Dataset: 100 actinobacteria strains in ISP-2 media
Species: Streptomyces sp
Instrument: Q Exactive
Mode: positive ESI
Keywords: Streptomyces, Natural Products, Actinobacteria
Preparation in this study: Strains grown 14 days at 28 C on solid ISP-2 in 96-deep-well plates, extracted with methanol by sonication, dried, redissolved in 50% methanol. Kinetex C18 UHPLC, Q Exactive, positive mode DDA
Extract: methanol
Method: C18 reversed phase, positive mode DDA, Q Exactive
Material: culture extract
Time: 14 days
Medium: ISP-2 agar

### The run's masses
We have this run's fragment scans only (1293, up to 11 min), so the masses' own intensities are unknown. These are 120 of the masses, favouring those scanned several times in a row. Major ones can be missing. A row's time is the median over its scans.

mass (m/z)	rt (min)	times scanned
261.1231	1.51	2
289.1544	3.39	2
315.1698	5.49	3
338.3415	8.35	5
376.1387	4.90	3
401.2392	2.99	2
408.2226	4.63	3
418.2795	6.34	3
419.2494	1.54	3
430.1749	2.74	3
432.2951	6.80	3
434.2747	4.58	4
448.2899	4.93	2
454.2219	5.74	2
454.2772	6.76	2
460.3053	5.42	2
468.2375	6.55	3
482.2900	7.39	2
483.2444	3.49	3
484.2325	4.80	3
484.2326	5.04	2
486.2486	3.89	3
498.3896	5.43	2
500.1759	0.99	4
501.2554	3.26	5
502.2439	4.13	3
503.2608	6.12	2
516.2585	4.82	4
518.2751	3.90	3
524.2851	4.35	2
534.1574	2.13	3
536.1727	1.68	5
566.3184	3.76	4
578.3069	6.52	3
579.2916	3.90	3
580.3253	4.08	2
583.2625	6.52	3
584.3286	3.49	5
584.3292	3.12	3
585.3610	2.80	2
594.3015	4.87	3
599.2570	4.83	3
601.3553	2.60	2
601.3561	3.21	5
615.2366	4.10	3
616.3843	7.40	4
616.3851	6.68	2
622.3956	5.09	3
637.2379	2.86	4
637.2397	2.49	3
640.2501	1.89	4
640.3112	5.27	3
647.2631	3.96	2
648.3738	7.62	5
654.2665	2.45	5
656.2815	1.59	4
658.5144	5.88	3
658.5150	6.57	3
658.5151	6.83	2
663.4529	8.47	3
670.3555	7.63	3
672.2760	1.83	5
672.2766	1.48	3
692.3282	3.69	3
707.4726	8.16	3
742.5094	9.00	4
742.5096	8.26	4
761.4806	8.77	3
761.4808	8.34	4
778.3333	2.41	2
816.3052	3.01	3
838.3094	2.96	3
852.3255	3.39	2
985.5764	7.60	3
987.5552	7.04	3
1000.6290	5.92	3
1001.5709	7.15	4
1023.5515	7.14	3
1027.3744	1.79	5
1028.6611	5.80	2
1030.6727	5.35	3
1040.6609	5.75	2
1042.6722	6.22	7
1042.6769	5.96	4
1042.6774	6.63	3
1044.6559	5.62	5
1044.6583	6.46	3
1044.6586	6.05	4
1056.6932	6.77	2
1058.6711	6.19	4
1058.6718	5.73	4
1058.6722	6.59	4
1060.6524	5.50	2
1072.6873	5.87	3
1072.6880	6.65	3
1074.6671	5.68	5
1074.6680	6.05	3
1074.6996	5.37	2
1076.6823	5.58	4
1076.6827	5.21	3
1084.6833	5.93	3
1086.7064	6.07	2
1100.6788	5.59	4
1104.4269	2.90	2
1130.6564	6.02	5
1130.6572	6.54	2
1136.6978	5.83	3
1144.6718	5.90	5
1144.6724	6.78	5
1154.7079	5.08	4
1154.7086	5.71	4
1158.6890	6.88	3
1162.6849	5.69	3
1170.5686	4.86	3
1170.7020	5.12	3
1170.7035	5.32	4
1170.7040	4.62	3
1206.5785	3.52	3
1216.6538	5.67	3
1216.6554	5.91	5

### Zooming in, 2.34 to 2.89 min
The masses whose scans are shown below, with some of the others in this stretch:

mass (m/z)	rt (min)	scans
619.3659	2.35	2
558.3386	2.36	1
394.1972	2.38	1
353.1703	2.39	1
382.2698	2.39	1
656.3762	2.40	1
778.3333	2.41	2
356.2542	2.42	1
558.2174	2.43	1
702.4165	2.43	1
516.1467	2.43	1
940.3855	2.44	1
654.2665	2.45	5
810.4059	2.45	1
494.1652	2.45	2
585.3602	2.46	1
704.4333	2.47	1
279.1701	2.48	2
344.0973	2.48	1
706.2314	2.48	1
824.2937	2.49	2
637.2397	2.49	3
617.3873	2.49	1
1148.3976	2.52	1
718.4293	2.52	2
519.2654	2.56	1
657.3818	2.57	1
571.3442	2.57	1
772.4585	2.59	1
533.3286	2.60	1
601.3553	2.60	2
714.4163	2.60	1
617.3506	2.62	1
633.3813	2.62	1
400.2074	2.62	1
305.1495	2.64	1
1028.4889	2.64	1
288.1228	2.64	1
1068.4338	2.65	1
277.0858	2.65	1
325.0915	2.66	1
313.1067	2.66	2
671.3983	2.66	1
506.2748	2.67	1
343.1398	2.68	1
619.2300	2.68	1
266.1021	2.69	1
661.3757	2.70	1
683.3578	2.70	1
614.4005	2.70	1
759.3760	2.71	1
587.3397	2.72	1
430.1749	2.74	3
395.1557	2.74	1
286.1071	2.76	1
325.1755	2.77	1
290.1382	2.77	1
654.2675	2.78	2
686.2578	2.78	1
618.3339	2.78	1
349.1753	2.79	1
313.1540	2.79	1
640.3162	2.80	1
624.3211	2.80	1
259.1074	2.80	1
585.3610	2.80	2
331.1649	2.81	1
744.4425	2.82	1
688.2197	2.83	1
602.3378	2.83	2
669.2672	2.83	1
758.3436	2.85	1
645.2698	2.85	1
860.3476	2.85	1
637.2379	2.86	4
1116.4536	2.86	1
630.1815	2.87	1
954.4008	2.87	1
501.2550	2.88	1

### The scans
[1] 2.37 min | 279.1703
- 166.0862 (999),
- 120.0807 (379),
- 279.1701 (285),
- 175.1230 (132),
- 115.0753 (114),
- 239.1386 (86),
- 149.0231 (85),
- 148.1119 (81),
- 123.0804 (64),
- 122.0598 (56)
Ion C15H23N2O3+, likely [M+H]+ of C15H22N2O3; structure open. (p = 0.93).
Peak formulas, by exact mass: 279.1701 C15H23N2O3+ (precursor); 239.1386 C12H19N2O3+; 175.1230 C11H15N2+; 166.0862 C9H12NO2+; 149.0231 C8H5O3+; 148.1119 C10H14N+; 123.0804 C8H11O+; 122.0598 C7H8NO+; 120.0807 C8H10N+; 115.0753 C6H11O2+

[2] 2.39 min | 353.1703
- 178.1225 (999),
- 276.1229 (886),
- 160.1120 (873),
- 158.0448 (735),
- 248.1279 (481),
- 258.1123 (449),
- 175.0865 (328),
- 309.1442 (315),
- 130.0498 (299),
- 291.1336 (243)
Tentative composition C17H25N2O6+. (p = 0.88).
Peak formulas, by exact mass: 309.1442 C15H21N2O5+; 291.1336 C15H19N2O4+; 276.1229 C15H18NO4+; 258.1123 C15H16NO3+; 248.1279 C14H18NO3+; 178.1225 C11H16NO+; 175.0865 C10H11N2O+; 160.1120 C11H14N+; 158.0448 C6H8NO4+; 130.0498 C5H8NO3+

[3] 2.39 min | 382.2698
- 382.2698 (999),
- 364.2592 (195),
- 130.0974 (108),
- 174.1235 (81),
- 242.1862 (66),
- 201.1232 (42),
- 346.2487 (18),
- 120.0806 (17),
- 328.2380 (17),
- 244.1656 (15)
Ion C20H36N3O4+, likely [M+H]+ of C20H35N3O4; structure open. (p = 0.89).
Peak formulas, by exact mass: 382.2698 C20H36N3O4+ (precursor); 364.2592 C20H34N3O3+; 346.2487 C20H32N3O2+; 328.2380 C20H30N3O+; 244.1656 C11H22N3O3+; 242.1862 C12H24N3O2+; 201.1232 C9H17N2O3+; 174.1235 C7H16N3O2+; 130.0974 C5H12N3O+; 120.0806 C8H10N+

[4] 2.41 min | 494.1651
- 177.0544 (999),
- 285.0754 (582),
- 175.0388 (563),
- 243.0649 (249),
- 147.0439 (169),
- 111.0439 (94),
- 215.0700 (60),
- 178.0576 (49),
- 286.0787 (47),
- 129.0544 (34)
Tentative composition C23H28NO11+. (p = 0.51).
Peak formulas, by exact mass: 285.0754 C16H13O5+; 243.0649 C14H11O4+; 215.0700 C13H11O3+; 177.0544 C10H9O3+; 175.0388 C10H7O3+; 147.0439 C9H7O2+; 111.0439 C6H7O2+

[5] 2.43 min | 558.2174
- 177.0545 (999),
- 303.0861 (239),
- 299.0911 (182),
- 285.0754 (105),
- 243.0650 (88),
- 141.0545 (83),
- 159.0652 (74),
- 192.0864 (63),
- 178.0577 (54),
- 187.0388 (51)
Ion C25H36NO13+, likely [M+NH4]+ of C25H32O13; structure open. (p = 0.99).
Peak formulas, by exact mass: 303.0861 C16H15O6+; 299.0911 C17H15O5+; 285.0754 C16H13O5+; 243.0650 C14H11O4+; 192.0864 C7H14NO5+; 187.0388 C11H7O3+; 177.0545 C10H9O3+; 159.0652 C7H11O4+; 141.0545 C7H9O3+

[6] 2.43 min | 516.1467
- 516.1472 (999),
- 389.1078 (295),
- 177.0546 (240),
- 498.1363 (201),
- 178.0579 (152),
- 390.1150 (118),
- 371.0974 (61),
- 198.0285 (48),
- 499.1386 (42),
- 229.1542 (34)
Mass differences fit H2O to 498.1363. Tentative formulas, best first: C21H30N3O8S2+, score 0.09. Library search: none.

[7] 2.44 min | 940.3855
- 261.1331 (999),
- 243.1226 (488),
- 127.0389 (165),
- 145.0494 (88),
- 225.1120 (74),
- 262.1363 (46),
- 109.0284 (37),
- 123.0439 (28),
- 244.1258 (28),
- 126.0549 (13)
By mass alone: 145.0494 C6H9O4+, 127.0389 C6H7O3+. Formula: undetermined. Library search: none.

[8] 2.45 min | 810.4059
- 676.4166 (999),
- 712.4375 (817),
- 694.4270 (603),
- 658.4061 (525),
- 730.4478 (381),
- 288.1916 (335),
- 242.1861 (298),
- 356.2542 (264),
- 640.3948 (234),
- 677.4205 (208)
Mass differences fit SO3 to 730.4478. Formula: undetermined. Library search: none.

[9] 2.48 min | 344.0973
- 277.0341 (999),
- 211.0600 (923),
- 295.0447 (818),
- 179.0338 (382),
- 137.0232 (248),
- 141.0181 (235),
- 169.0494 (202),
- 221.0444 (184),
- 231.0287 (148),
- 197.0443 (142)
Ion formula C14H18NO9+; adduct and structure open. (p = 0.99).
Peak formulas, by exact mass: 295.0447 C13H11O8+; 277.0341 C13H9O7+; 231.0287 C12H7O5+; 221.0444 C11H9O5+; 211.0600 C10H11O5+; 197.0443 C9H9O5+; 179.0338 C9H7O4+; 169.0494 C8H9O4+; 141.0181 C6H5O4+; 137.0232 C7H5O3+

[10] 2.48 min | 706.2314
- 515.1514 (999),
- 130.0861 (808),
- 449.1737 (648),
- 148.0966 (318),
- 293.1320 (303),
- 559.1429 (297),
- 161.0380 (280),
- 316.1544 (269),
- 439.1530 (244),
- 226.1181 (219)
By mass alone: 148.0966 C6H14NO3+, 130.0861 C6H12NO2+. Formula: undetermined. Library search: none.

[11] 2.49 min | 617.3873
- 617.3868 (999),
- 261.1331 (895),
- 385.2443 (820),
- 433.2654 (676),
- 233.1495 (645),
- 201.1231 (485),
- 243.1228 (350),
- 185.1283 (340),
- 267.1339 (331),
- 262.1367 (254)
Tentative composition C28H53N6O9+. A better scan would help confirm this. (p = 0.59).
Peak formulas, by exact mass: 617.3868 C28H53N6O9+ (precursor); 433.2654 C19H37N4O7+; 385.2443 C18H33N4O5+; 267.1339 C13H19N2O4+; 261.1331 C12H21O6+; 243.1228 C12H19O5+; 233.1495 C10H21N2O4+; 201.1231 C9H17N2O3+; 185.1283 C9H17N2O2+
Structure candidates for C28H52N6O9 [M+H]+, most likely first: CCC(=O)NCCCCCN(O)C(=O)CCC(=O)NCCCCCN(O)C(=O)CCC(=O)NCCCCCN(O)C(C)=O 27%; none of these 73%

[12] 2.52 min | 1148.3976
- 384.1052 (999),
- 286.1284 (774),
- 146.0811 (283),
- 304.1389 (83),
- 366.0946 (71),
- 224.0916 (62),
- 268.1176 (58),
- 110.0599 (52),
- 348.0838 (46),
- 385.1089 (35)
By mass alone: 146.0811 C6H12NO3+, 110.0599 C6H8NO+. Formula: undetermined. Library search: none.

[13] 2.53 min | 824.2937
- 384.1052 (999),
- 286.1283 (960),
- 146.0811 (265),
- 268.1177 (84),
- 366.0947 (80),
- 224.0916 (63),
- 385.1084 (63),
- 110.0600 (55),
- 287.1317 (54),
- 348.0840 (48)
By mass alone: 146.0811 C6H12NO3+, 110.0600 C6H8NO+. Formula: undetermined. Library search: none.

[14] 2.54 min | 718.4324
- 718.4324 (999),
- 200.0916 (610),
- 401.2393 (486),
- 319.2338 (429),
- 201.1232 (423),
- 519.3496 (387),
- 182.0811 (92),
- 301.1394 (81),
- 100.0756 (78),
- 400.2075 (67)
Ion C32H60N7O11+, likely [M+H]+ of C32H59N7O11; structure open. (p = 0.94).
Peak formulas, by exact mass: 718.4324 C32H60N7O11+ (precursor); 519.3496 C23H47N6O7+; 401.2393 C18H33N4O6+; 400.2075 C18H30N3O7+; 319.2338 C14H31N4O4+; 301.1394 C13H21N2O6+; 201.1232 C9H17N2O3+; 200.0916 C9H14NO4+; 182.0811 C9H12NO3+; 100.0756 C5H10NO+

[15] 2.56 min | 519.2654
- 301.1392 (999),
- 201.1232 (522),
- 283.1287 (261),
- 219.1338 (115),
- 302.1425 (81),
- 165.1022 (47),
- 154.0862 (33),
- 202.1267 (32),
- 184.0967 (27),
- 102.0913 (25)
Ion C22H39N4O10+, likely [M+H]+ of C22H38N4O10; structure open. (p = 0.97). Class: Fatty Acyls.
Peak formulas, by exact mass: 301.1392 C13H21N2O6+; 283.1287 C13H19N2O5+; 219.1338 C9H19N2O4+; 201.1232 C9H17N2O3+; 165.1022 C9H13N2O+
Structure candidates for C22H38N4O10 [M+H]+, most likely first: O=C(O)CCC(=O)NCCCCCN(O)C(=O)CCC(=O)NCCCCCN(O)C(=O)CCC(=O)O (in silico) 22%; none of these 78%

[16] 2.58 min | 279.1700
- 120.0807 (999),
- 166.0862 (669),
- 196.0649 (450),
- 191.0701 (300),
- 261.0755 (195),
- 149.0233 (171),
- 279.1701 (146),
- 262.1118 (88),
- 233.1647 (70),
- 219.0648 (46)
Ion C15H23N2O3+, likely [M+H]+ of C15H22N2O3; structure open. (p = 0.99).
Peak formulas, by exact mass: 279.1701 C15H23N2O3+ (precursor); 233.1647 C14H21N2O+; 191.0701 C11H11O3+; 166.0862 C9H12NO2+; 149.0233 C8H5O3+; 120.0807 C8H10N+

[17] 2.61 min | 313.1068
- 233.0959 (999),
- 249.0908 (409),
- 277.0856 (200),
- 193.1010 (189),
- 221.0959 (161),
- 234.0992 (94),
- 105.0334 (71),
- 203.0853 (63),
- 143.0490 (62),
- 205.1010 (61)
Ion C18H17O5+, likely [M+H]+ of C18H16O5; structure open. (p = 0.99).
Peak formulas, by exact mass: 277.0856 C18H13O3+; 249.0908 C17H13O2+; 233.0959 C17H13O+; 221.0959 C16H13O+; 205.1010 C16H13+; 203.0853 C16H11+; 193.1010 C15H13+; 143.0490 C10H7O+; 105.0334 C7H5O+

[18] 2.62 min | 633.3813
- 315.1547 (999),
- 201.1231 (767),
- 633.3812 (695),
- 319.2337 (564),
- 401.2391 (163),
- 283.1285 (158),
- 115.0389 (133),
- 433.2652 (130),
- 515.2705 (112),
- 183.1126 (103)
Ion C28H53N6O10+, likely [M+H]+ of C28H52N6O10; structure open. (p = 0.99).
Peak formulas, by exact mass: 633.3812 C28H53N6O10+ (precursor); 515.2705 C23H39N4O9+; 433.2652 C19H37N4O7+; 319.2337 C14H31N4O4+; 315.1547 C14H23N2O6+; 283.1285 C13H19N2O5+; 201.1231 C9H17N2O3+; 183.1126 C9H15N2O2+; 115.0389 C5H7O3+

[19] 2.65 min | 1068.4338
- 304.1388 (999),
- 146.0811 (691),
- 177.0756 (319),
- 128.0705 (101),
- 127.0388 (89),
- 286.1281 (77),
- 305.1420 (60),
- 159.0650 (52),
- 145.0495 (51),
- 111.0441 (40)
Tentative composition C43H74NO29+. (p = 0.51).
Peak formulas, by exact mass: 304.1388 C13H22NO7+; 286.1281 C13H20NO6+; 177.0756 C7H13O5+; 159.0650 C7H11O4+; 145.0495 C6H9O4+; 127.0388 C6H7O3+; 111.0441 C6H7O2+

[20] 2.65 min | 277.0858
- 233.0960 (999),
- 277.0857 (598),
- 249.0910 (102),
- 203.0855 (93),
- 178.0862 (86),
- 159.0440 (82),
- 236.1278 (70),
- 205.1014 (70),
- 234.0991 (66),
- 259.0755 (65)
Appears at about the same time as scan 17, and the two masses fit one molecule, C18H16O5, as [M+H]+ there and [M+H-2H2O]+ here. The ion is then C18H13O3+.
Peak formulas, by exact mass: 277.0857 C18H13O3+ (precursor); 259.0755 C18H11O2+; 249.0910 C17H13O2+; 233.0960 C17H13O+; 205.1014 C16H13+; 203.0855 C16H11+; 159.0440 C10H7O2+

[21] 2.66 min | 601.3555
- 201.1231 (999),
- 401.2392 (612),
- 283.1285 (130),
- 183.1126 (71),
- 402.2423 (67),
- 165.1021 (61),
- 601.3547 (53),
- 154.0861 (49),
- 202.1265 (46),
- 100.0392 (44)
Level 2: deferrioxamine E | C27H48N6O9 | [M+H]+ | O=C1CCC(=O)N(O)CCCCCNC(=O)CCC(=O)N(O)CCCCCNC(=O)CCC(=O)N(O)CCCCCN1.
Peak formulas, by exact mass: 601.3547 C27H49N6O9+ (precursor); 401.2392 C18H33N4O6+; 283.1285 C13H19N2O5+; 201.1231 C9H17N2O3+; 183.1126 C9H15N2O2+; 165.1021 C9H13N2O+; 154.0861 C8H12NO2+; 100.0392 C4H6NO2+

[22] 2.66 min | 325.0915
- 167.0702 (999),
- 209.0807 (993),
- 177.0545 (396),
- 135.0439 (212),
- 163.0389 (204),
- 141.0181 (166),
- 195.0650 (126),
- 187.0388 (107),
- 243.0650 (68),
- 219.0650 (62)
Ion formula C15H17O8+; adduct and structure open. (p = 0.99).
Peak formulas, by exact mass: 243.0650 C14H11O4+; 219.0650 C12H11O4+; 209.0807 C11H13O4+; 195.0650 C10H11O4+; 187.0388 C11H7O3+; 177.0545 C10H9O3+; 167.0702 C9H11O3+; 163.0389 C9H7O3+; 141.0181 C6H5O4+; 135.0439 C8H7O2+

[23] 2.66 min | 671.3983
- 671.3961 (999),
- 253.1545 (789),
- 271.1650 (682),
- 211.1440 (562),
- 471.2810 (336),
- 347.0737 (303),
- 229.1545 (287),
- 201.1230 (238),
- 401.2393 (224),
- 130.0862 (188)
By mass alone: 130.0862 C6H12NO2+. Formula: undetermined. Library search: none.

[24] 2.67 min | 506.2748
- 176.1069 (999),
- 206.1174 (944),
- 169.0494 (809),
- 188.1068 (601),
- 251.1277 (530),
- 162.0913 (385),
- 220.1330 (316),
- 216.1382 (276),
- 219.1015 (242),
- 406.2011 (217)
Ion C27H40NO8+, likely [M+H]+ of C27H39NO8; structure open. (p = 0.94).
Peak formulas, by exact mass: 406.2011 C25H28NO4+; 251.1277 C14H19O4+; 220.1330 C13H18NO2+; 219.1015 C13H15O3+; 216.1382 C14H18NO+; 206.1174 C12H16NO2+; 188.1068 C12H14NO+; 176.1069 C11H14NO+; 169.0494 C8H9O4+; 162.0913 C10H12NO+

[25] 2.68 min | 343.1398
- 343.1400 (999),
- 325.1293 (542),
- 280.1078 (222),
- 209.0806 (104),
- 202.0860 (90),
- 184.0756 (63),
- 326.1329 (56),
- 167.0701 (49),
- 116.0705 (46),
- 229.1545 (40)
Ion C17H19N4O4+, likely [M+H]+ of C17H18N4O4; structure open. (p = 0.82).
Peak formulas, by exact mass: 343.1400 C17H19N4O4+ (precursor); 325.1293 C17H17N4O3+; 280.1078 C16H14N3O2+; 209.0806 C11H13O4+; 202.0860 C12H12NO2+; 184.0756 C12H10NO+; 167.0701 C9H11O3+; 116.0705 C5H10NO2+

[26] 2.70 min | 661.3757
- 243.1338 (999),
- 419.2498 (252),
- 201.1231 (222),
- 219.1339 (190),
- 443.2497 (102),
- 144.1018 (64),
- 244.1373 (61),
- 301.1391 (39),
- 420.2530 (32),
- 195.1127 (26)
[M+H]+ of C29H52N6O11; best candidate, uncertain: N-Succinyldesferrioxamine B, CC(=O)N(O)CCCCCNC(=O)CCC(=O)N(O)CCCCCNC(=O)CCC(=O)N(O)CCCCCNC(=O)CCC(=O)O. (p = 0.52).
Peak formulas, by exact mass: 419.2498 C18H35N4O7+; 243.1338 C11H19N2O4+; 219.1339 C9H19N2O4+; 201.1231 C9H17N2O3+; 144.1018 C7H14NO2+
Structure candidates for C29H52N6O11 [M+H]+, most likely first: N-Succinyldesferrioxamine B, CC(=O)N(O)CCCCCNC(=O)CCC(=O)N(O)CCCCCNC(=O)CCC(=O)N(O)CCCCCNC(=O)CCC(=O)O 52%; none of these 48%

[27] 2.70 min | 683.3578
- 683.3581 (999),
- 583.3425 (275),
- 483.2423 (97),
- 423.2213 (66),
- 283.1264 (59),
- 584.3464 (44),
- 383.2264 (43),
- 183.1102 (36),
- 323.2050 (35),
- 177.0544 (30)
Appears at about the same time as scan 26, and together they fit one molecule, C29H52N6O11, as [M+H]+ there and [M+Na]+ here. That would make the ion C29H52N6NaO11+.
Peak formulas, by exact mass: 683.3581 C29H52N6NaO11+ (precursor); 583.3425 C25H48N6NaO8+; 483.2423 C20H36N4NaO8+; 323.2050 C14H28N4NaO3+; 283.1264 C11H20N2NaO5+; 183.1102 C7H16N2NaO2+; 177.0544 C10H9O3+
Structure candidates for C29H52N6O11 [M+Na]+, most likely first: N-Succinyldesferrioxamine B, CC(=O)N(O)CCCCCNC(=O)CCC(=O)N(O)CCCCCNC(=O)CCC(=O)N(O)CCCCCNC(=O)CCC(=O)O 31%; Fulvivirgamide B2, CC(=O)NCCCCCN(O)C(=O)CCC(=O)NCCCCCN(O)C(=O)CCC(=O)NCCCCCN(O)C(=O)CCC(=O)O 5%; none of these 64%

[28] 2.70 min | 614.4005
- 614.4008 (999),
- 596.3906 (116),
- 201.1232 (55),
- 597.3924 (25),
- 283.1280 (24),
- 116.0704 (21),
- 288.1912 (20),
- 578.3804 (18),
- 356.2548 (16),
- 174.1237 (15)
Mass differences fit H2O to 596.3906, 2 H2O to 578.3804. By mass alone: 174.1237 C7H16N3O2+, 116.0704 C5H10NO2+. Tentative formulas, best first: C31H56N3O9+, score 0.35. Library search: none.

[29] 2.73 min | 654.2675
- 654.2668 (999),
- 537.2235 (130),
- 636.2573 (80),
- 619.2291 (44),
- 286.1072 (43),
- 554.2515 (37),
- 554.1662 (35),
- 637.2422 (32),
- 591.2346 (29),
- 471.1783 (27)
Level 4: C31H36FN7O8 | [M+H]+.
Peak formulas, by exact mass: 654.2668 C31H37FN7O8+ (precursor); 637.2422 C31H34FN6O8+; 636.2573 C31H35FN7O7+; 619.2291 C31H32FN6O7+; 591.2346 C30H32FN6O6+; 554.1662 C26H25FN5O8+; 286.1072 C16H16NO4+

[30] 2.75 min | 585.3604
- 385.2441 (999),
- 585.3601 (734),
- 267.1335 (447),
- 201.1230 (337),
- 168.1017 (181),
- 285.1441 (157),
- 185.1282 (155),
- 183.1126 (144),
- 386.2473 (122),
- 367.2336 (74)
Level 2: dehydroxynocardamine | C27H48N6O8 | [M+H]+ | O=C1CCC(=O)NCCCCCN(O)C(=O)CCC(=O)NCCCCCN(O)C(=O)CCC(=O)NCCCCCN1.
Peak formulas, by exact mass: 585.3601 C27H49N6O8+ (precursor); 385.2441 C18H33N4O5+; 367.2336 C18H31N4O4+; 285.1441 C13H21N2O5+; 267.1335 C13H19N2O4+; 201.1230 C9H17N2O3+; 185.1282 C9H17N2O2+; 183.1126 C9H15N2O2+; 168.1017 C9H14NO2+

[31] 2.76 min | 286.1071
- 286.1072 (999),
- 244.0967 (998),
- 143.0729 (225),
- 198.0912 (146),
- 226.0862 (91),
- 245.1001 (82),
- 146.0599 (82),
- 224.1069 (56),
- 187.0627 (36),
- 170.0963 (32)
Ion formula C16H16NO4+; adduct and structure open. (p = 1.00).
Peak formulas, by exact mass: 286.1072 C16H16NO4+ (precursor); 244.0967 C14H14NO3+; 226.0862 C14H12NO2+; 224.1069 C15H14NO+; 198.0912 C13H12NO+; 146.0599 C9H8NO+; 143.0729 C10H9N+•

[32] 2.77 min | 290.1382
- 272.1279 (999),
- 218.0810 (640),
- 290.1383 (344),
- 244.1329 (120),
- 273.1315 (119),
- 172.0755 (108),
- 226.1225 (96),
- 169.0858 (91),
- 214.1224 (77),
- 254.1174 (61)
Ion formula C16H20NO4+; adduct and structure open. (p = 1.00). Class: Quinolines and derivatives.
Peak formulas, by exact mass: 290.1383 C16H20NO4+ (precursor); 272.1279 C16H18NO3+; 254.1174 C16H16NO2+; 244.1329 C15H18NO2+; 226.1225 C15H16NO+; 218.0810 C12H12NO3+; 214.1224 C14H16NO+; 172.0755 C11H10NO+; 169.0858 C9H13O3+

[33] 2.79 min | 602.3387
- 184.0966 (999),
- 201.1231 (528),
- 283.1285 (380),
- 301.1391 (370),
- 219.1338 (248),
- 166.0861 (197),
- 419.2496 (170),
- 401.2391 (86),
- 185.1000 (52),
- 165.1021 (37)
[M+H]+ of C27H47N5O10; a weak lead is O=C1CCC(=O)N(O)CCCCCNC(=O)CCC(=O)N(O)CCCCCOC(=O)CCC(=O)N(O)CCCCCN1 or something close to it. (p = 0.52).
Peak formulas, by exact mass: 419.2496 C18H35N4O7+; 301.1391 C13H21N2O6+; 283.1285 C13H19N2O5+; 219.1338 C9H19N2O4+; 201.1231 C9H17N2O3+; 184.0966 C9H14NO3+; 166.0861 C9H12NO2+
Structure candidates for C27H47N5O10 [M+H]+, most likely first: O=C1CCC(=O)N(O)CCCCCNC(=O)CCC(=O)N(O)CCCCCOC(=O)CCC(=O)N(O)CCCCCN1 28%; none of these 72%

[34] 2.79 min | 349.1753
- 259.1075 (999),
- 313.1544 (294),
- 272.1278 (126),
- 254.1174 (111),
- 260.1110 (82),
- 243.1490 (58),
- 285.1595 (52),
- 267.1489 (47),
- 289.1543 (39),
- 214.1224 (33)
Ion C18H25N2O5+, likely [M+H]+ of C18H24N2O5; structure open. (p = 0.99).
Peak formulas, by exact mass: 313.1544 C18H21N2O3+; 285.1595 C17H21N2O2+; 272.1278 C16H18NO3+; 267.1489 C17H19N2O+; 259.1075 C14H15N2O3+; 254.1174 C16H16NO2+; 243.1490 C15H19N2O+

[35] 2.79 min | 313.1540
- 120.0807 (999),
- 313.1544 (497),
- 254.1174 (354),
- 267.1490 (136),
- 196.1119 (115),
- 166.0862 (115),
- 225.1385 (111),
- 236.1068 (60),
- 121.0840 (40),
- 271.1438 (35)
Appears at about the same time as scan 34, and together they fit one molecule, C18H24N2O5, as [M+H]+ there and [M+H-2H2O]+ here. Going by this scan only: [M+H]+ of C18H20N2O3. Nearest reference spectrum Phe-Phe, NC(Cc1ccccc1)C(=O)NC(Cc1ccccc1)C(=O)O; the fit is partial, so an isomer is as likely.
Peak formulas, by exact mass: 313.1544 C18H21N2O3+ (precursor); 267.1490 C17H19N2O+; 166.0862 C9H12NO2+; 120.0807 C8H10N+

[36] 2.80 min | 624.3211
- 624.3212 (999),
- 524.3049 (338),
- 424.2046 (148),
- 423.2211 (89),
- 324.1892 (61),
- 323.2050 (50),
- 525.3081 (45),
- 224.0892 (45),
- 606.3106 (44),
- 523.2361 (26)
Comes out with scan 33, and the two masses fit one molecule, C27H47N5O10, as [M+H]+ there and [M+Na]+ here. The ion is then C27H47N5NaO10+.
Peak formulas, by exact mass: 624.3212 C27H47N5NaO10+ (precursor); 606.3106 C27H45N5NaO9+; 524.3049 C23H43N5NaO7+; 523.2361 C22H36N4NaO9+; 324.1892 C14H27N3NaO4+; 323.2050 C14H28N4NaO3+; 224.0892 C9H15NNaO4+
Structure candidates for C27H47N5O10 [M+Na]+, most likely first: O=C1CCC(=O)N(O)CCCCCNC(=O)CCC(=O)N(O)CCCCCOC(=O)CCC(=O)N(O)CCCCCN1 46%; none of these 54%

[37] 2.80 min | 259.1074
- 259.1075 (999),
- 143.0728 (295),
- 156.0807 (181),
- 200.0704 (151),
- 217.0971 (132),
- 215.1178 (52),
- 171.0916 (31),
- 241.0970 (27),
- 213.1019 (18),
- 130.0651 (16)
Ion formula C14H15N2O3+; adduct and structure open. (p = 1.00).
Peak formulas, by exact mass: 259.1075 C14H15N2O3+ (precursor); 241.0970 C14H13N2O2+; 217.0971 C12H13N2O2+; 215.1178 C13H15N2O+; 213.1019 C13H13N2O+; 200.0704 C12H10NO2+; 171.0916 C11H11N2+; 156.0807 C11H10N+; 143.0728 C10H9N+•; 130.0651 C9H8N+

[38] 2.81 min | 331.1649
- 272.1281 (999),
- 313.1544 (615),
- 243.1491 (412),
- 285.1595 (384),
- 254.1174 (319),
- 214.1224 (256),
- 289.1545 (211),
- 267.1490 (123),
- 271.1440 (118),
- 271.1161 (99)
Comes out with scan 34, and the two masses fit one molecule, C18H24N2O5, as [M+H]+ there and [M+H-H2O]+ here. The ion is then C18H23N2O4+.
Peak formulas, by exact mass: 313.1544 C18H21N2O3+; 289.1545 C16H21N2O3+; 285.1595 C17H21N2O2+; 272.1281 C16H18NO3+; 271.1440 C16H19N2O2+; 267.1490 C17H19N2O+; 254.1174 C16H16NO2+; 243.1491 C15H19N2O+; 214.1224 C14H16NO+

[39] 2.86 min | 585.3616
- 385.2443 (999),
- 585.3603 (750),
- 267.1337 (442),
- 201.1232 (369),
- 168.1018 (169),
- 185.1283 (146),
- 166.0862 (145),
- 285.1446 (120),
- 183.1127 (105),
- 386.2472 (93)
Neutral formula C27H48N6O8 ([M+H]+); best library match dehydroxynocardamine, SMILES C1CC(=O)NCCCCCN(O)C(=O)CCC(=O)NCCCCCNC(=O)CCC(=O)NCCCCCN(O)C1=O.
Peak formulas, by exact mass: 585.3603 C27H49N6O8+ (precursor); 385.2443 C18H33N4O5+; 285.1446 C13H21N2O5+; 267.1337 C13H19N2O4+; 201.1232 C9H17N2O3+; 185.1283 C9H17N2O2+; 183.1127 C9H15N2O2+; 168.1018 C9H14NO2+; 166.0862 C9H12NO2+

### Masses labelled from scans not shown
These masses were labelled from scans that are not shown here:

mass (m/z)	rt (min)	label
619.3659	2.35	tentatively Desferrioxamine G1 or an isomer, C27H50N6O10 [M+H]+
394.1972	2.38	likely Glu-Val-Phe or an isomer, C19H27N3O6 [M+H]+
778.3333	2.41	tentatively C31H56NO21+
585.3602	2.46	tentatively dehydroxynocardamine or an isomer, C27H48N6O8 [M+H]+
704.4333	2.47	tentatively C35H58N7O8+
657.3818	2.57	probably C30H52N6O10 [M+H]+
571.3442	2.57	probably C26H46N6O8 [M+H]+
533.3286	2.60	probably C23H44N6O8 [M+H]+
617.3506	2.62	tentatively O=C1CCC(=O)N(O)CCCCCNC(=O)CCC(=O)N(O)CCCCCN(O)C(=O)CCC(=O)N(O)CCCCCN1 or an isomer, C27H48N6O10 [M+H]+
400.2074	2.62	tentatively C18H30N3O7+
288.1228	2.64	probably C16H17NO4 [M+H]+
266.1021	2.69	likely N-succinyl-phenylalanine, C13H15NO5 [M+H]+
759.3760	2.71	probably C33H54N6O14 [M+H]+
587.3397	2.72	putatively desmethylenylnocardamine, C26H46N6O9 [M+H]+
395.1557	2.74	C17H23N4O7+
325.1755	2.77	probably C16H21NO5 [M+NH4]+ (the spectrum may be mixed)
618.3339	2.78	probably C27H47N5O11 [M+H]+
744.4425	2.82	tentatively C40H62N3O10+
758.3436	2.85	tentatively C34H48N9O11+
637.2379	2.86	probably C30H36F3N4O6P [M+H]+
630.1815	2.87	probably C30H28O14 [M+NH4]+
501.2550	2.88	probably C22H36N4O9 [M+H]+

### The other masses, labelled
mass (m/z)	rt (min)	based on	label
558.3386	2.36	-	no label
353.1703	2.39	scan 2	tentatively C17H25N2O6+
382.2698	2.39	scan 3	probably C20H35N3O4 [M+H]+
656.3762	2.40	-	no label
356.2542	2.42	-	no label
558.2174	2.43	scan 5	probably C25H32O13 [M+NH4]+
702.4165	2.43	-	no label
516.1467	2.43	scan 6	no label
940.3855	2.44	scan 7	no label
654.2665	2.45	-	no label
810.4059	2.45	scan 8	no label
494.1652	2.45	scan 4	tentatively C23H28NO11+
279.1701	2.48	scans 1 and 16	probably C15H22N2O3 [M+H]+
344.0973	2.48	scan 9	C14H18NO9+
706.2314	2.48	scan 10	no label
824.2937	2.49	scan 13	no label
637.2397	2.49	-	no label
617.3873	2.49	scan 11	tentatively C28H53N6O9+
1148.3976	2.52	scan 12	no label
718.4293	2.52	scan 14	probably C32H59N7O11 [M+H]+
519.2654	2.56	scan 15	probably C22H38N4O10 [M+H]+
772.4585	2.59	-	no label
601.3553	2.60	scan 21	putatively deferrioxamine E, C27H48N6O9 [M+H]+
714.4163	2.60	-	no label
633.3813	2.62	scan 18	probably C28H52N6O10 [M+H]+
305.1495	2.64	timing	probably [M+NH4]+ of the molecule that gives 288.1228 (C16H17NO4)
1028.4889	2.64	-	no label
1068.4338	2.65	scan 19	tentatively C43H74NO29+
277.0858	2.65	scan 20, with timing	probably [M+H-2H2O]+ of the molecule that gives 313.1067 (C18H16O5)
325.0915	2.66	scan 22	C15H17O8+
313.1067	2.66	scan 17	probably C18H16O5 [M+H]+
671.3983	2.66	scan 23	no label
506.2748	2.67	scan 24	probably C27H39NO8 [M+H]+
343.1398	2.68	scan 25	probably C17H18N4O4 [M+H]+
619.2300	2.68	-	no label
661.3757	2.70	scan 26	tentatively N-Succinyldesferrioxamine B, C29H52N6O11 [M+H]+
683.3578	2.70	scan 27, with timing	probably [M+Na]+ of the molecule that gives 661.3757 (tentatively N-Succinyldesferrioxamine B)
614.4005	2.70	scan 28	no label
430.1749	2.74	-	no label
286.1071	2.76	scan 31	C16H16NO4+
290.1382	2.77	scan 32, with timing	probably [M+H-H2O]+ of the molecule that gives 325.1755 (C16H21NO5)
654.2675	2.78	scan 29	probably C31H36FN7O8 [M+H]+
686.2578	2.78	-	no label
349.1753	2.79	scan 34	probably C18H24N2O5 [M+H]+
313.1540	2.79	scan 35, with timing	tentatively Phe-Phe or an isomer, C18H20N2O3 [M+H]+, though it may just be [M+H-2H2O]+ of the molecule that gives 349.1753 (C18H24N2O5)
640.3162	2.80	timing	probably [M+Na]+ of the molecule that gives 618.3339 (C27H47N5O11)
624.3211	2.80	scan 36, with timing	probably [M+Na]+ of the molecule that gives 602.3378 (C27H47N5O10)
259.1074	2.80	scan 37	C14H15N2O3+
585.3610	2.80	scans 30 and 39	putatively dehydroxynocardamine, C27H48N6O8 [M+H]+
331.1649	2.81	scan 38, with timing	probably [M+H-H2O]+ of the molecule that gives 349.1753 (C18H24N2O5)
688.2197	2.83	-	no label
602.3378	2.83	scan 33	tentatively O=C1CCC(=O)N(O)CCCCCNC(=O)CCC(=O)N(O)CCCCCOC(=O)CCC(=O)N(O)CCCCCN1 or an isomer, C27H47N5O10 [M+H]+
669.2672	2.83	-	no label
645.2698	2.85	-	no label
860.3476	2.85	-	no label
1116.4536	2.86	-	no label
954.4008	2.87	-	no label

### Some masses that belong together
- At 2.64 min, 2 masses probably come from one molecule, C16H17NO4: 288.1228 [M+H]+ and 305.1495 [M+NH4]+.
- At 2.66 min, 2 masses probably come from one molecule, C18H16O5: 313.1067 [M+H]+ and 277.0858 [M+H-2H2O]+.
- At 2.70 min, 2 masses probably come from one molecule, tentatively N-Succinyldesferrioxamine B (C29H52N6O11): 661.3757 [M+H]+ and 683.3578 [M+Na]+.
- At 2.77 min, 2 masses probably come from one molecule, C16H21NO5: 325.1755 [M+NH4]+ and 290.1382 [M+H-H2O]+.
- At 2.78 min, 2 masses probably come from one molecule, C27H47N5O11: 618.3339 [M+H]+ and 640.3162 [M+Na]+.
- At 2.79 min, 2 masses probably come from one molecule, C18H24N2O5: 349.1753 [M+H]+ and 331.1649 [M+H-H2O]+.
- At 2.83 min, 2 masses probably come from one molecule, tentatively O=C1CCC(=O)N(O)CCCCCNC(=O)CCC(=O)N(O)CCCCCOC(=O)CCC(=O)N(O)CCCCCN1 or an isomer (C27H47N5O10): 602.3378 [M+H]+ and 624.3211 [M+Na]+.